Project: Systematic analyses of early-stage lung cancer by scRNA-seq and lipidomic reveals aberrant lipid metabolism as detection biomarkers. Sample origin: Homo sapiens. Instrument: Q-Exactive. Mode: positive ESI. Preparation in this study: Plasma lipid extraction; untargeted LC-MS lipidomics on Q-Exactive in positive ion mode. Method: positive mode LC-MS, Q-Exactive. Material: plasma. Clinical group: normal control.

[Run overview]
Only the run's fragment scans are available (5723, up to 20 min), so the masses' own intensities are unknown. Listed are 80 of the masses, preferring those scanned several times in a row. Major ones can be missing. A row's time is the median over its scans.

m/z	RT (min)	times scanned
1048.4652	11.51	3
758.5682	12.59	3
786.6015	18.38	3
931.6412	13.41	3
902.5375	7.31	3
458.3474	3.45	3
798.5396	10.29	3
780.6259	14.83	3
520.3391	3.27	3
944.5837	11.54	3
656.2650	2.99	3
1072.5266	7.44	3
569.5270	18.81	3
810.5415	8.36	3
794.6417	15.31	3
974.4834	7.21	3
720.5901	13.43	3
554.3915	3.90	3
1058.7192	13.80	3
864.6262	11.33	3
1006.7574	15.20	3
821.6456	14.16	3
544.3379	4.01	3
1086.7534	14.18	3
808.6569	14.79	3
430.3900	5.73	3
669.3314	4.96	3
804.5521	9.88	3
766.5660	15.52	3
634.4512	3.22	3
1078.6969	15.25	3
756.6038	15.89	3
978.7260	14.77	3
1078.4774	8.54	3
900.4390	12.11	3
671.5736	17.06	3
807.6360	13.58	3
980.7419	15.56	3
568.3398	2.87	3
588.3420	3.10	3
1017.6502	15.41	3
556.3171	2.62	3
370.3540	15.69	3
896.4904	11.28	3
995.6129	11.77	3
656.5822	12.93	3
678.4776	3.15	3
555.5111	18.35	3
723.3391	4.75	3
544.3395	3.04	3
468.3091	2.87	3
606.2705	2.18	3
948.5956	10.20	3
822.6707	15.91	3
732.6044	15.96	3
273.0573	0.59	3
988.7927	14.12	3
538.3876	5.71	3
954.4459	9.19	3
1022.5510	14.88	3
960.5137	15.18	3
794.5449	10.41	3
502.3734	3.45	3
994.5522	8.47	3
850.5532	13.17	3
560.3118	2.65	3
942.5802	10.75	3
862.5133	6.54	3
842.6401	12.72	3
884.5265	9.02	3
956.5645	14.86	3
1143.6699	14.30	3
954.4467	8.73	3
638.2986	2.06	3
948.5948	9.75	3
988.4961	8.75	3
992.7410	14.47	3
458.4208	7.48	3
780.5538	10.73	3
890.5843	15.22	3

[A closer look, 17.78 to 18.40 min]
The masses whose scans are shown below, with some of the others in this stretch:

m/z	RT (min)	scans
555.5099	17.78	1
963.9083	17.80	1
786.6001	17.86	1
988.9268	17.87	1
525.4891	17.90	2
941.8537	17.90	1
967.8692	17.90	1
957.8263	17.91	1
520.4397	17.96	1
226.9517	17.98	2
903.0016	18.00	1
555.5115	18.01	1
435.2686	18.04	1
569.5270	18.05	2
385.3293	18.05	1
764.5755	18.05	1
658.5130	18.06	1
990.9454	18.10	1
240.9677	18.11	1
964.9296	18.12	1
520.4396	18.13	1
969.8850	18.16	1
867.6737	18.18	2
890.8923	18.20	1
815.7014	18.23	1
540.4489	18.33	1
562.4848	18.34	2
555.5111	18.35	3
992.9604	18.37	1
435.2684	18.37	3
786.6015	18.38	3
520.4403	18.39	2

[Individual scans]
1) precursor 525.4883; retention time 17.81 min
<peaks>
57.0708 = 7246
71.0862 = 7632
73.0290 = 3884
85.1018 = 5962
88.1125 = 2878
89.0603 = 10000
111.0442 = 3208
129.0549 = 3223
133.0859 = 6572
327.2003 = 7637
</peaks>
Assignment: Best ion formula, uncertain: C33H65O4+. A better scan would help confirm this.
Annotated peaks: 57.0708: C4H9+; 71.0862: C5H11+; 73.0290: C3H5O2+; 85.1018: C6H13+; 111.0442: C6H7O2+; 129.0549: C6H9O3+

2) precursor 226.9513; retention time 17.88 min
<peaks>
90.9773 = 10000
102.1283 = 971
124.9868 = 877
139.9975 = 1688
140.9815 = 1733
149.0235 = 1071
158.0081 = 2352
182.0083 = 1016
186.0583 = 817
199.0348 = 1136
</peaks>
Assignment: Likely salt cluster ion.

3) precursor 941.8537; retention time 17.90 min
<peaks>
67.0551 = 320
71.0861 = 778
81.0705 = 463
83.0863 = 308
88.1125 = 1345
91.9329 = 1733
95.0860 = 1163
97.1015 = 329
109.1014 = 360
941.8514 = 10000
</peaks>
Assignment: Composition C59H114NaO6+; not identified further. This ion alone may not settle the call.
Annotated peaks: 67.0551: C5H7+; 71.0861: C5H11+; 81.0705: C6H9+; 83.0863: C6H11+; 95.0860: C7H11+; 97.1015: C7H13+; 109.1014: C8H13+; 941.8514: C59H114NaO6+ precursor

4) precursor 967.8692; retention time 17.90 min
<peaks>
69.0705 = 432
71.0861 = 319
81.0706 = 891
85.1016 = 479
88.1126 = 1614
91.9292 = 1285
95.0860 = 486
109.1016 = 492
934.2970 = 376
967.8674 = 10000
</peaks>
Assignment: Composition C61H116NaO6+; not identified further. This ion alone may not settle the call.

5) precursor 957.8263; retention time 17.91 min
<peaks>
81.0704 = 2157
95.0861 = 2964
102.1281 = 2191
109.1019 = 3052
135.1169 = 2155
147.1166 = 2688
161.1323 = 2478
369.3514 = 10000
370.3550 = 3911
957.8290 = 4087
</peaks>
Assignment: Best ion formula, uncertain: C59H114KO6+.
Annotated peaks: 81.0704: C6H9+; 95.0861: C7H11+; 109.1019: C8H13+; 135.1169: C10H15+; 147.1166: C11H15+; 161.1323: C12H17+; 369.3514: C27H45+; 957.8290: C59H114KO6+ precursor

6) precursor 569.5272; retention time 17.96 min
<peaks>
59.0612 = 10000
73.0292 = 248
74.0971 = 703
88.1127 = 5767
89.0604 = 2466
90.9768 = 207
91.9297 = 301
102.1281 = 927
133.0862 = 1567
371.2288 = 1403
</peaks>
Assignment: Best ion formula, uncertain: C34H69N2O4+. This ion alone may not settle the call.
Annotated peaks: 59.0612: C2H7N2+; 74.0971: C4H12N+; 88.1127: C5H14N+; 102.1281: C6H16N+

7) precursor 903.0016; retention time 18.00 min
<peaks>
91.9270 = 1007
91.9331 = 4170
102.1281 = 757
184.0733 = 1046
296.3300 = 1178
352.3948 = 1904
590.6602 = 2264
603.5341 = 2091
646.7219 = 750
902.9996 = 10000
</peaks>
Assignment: By mass alone: 102.1281 C6H16N+.

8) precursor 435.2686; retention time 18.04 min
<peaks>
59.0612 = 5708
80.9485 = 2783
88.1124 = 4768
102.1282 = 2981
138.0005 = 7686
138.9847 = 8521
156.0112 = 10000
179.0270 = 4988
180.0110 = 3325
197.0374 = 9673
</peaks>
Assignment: By mass alone: 102.1282 C6H16N+, 88.1124 C5H14N+, 59.0612 C2H7N2+.

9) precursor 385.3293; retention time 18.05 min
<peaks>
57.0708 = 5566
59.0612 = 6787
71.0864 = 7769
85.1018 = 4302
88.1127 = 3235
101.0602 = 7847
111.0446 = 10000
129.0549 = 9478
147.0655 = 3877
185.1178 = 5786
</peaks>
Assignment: Likely formula C23H44O4 ([M+H]+, ion C23H45O4+).
Chance of each structure for C23H44O4 [M+H]+: 0.08 CCCCCCCCCCCCCOC(=O)CCCCC(=O)OCC(C)C (in silico); 0.03 CCCCCCCCCCCCCOC(=O)CCCCC(=O)OCCCC (in silico); 0.89 not listed
Annotated peaks: 57.0708: C4H9+; 71.0864: C5H11+; 85.1018: C6H13+; 101.0602: C5H9O2+; 111.0446: C6H7O2+; 129.0549: C6H9O3+; 147.0655: C6H11O4+; 185.1178: C10H17O3+

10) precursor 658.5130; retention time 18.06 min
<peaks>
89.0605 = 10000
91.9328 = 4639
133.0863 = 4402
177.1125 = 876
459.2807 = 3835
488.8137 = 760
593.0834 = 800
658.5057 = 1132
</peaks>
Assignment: Likely formula C33H68O11 ([M+NH4]+, ion C33H72NO11+).
Chance of each structure for C33H68O11 [M+NH4]+: 0.14 C13-Alcohol-10-ethoxylate, CCCCCCCCCCCCCOCCOCCOCCOCCOCCOCCOCCOCCOCCOCCO; 0.14 CCCCCCCCCCCC(C)OCCOCCOCCOCCOCCOCCOCCOCCOCCOCCO; 0.05 CC(C)CCCCCCCCCCOCCOCCOCCOCCOCCOCCOCCOCCOCCOCCO; 0.67 not listed
Annotated peaks: 89.0605: C4H9O2+; 133.0863: C6H13O3+; 177.1125: C8H17O4+; 459.2807: C20H43O11+ loss of C13H29N; 658.5057: C33H72NO11+ precursor

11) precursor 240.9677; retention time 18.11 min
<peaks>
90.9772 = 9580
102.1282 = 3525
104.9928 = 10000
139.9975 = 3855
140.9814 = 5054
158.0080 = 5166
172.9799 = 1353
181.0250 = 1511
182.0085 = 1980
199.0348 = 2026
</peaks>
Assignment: Reads as salt cluster ion (C4H5O6Na4+).

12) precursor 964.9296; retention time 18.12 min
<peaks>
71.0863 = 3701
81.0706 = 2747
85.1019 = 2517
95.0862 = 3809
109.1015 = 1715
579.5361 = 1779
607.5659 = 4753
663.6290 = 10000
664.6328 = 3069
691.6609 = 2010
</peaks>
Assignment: [M+NH4]+ of TG 58:0, C61H118O6 (rule-based lipid annotation).
Annotated peaks: 71.0863: C5H11+; 81.0706: C6H9+; 85.1019: C6H13+; 95.0862: C7H11+; 109.1015: C8H13+; 579.5361: C37H71O4+; 607.5659: C39H75O4+; 663.6290: C43H83O4+; 691.6609: C45H87O4+

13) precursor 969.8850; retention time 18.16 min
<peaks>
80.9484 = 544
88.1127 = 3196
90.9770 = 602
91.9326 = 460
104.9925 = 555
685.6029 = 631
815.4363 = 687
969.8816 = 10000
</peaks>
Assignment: Elutes with scan 12, and the two masses fit one molecule, C61H118O6, as [M+NH4]+ there and [M+Na]+ here. The ion is then C61H118NaO6+.

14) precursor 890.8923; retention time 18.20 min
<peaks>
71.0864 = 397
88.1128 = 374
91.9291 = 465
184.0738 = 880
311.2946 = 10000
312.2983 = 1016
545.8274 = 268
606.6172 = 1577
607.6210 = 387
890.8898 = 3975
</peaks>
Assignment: [M+H]+ of C58H115NO4; a weak lead is CCCCCCCCCCCCCCCCCCN(CCOC(=O)CCCCCCCCCCCCCCCCC)CCOC(=O)CCCCCCCCCCCCCCCCC or something close to it.
Annotated peaks: 311.2946: C20H39O2+; 606.6172: C40H80NO2+; 890.8898: C58H116NO4+ precursor

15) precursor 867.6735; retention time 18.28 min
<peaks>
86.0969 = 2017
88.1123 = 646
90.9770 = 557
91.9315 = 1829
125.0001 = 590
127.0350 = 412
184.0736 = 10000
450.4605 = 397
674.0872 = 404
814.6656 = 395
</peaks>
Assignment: By mass alone: 88.1123 C5H14N+, 86.0969 C5H12N+.

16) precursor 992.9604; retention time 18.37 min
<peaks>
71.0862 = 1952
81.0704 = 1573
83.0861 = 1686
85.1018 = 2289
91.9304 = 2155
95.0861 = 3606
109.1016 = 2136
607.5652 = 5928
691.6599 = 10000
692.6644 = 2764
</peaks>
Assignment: Lipid: TG 60:0 (C63H122O6, [M+NH4]+).
Annotated peaks: 71.0862: C5H11+; 81.0704: C6H9+; 83.0861: C6H11+; 85.1018: C6H13+; 95.0861: C7H11+; 109.1016: C8H13+; 607.5652: C39H75O4+; 691.6599: C45H87O4+

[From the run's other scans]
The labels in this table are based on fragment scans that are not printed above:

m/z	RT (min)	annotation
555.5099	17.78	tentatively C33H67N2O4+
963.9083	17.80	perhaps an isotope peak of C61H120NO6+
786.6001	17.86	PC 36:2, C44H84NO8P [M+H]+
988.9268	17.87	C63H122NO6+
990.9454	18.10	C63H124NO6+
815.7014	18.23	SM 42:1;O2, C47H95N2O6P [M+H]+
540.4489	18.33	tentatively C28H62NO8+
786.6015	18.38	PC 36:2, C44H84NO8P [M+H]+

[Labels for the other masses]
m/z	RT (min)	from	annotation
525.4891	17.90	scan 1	tentatively C33H65O4+
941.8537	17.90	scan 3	probably C59H114NaO6+
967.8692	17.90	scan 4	probably C61H116NaO6+
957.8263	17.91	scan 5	tentatively C59H114KO6+
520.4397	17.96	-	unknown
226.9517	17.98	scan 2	probably a salt cluster ion
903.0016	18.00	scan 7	unknown
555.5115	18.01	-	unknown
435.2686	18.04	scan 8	unknown
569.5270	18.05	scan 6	tentatively C34H69N2O4+
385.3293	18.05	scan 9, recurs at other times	probably C23H44O4 [M+H]+ (perhaps background, or a peak's tail)
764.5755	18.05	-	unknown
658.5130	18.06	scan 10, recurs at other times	probably C33H68O11 [M+NH4]+ (perhaps background, or a peak's tail)
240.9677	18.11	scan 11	probably a salt cluster ion
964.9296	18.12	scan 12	TG 58:0, C61H118O6 [M+NH4]+
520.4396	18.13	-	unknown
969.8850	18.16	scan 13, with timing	probably [M+Na]+ of the molecule that gives 964.9296 (TG 58:0)
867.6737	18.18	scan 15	unknown
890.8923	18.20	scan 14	tentatively CCCCCCCCCCCCCCCCCCN(CCOC(=O)CCCCCCCCCCCCCCCCC)CCOC(=O)CCCCCCCCCCCCCCCCC or an isomer, C58H115NO4 [M+H]+
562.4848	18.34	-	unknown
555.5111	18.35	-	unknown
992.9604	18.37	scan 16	TG 60:0, C63H122O6 [M+NH4]+
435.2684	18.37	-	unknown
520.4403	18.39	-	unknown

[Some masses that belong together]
- At 18.12 min, 2 masses probably come from one molecule, TG 58:0 (C61H118O6): 964.9296 [M+NH4]+ and 969.8850 [M+Na]+.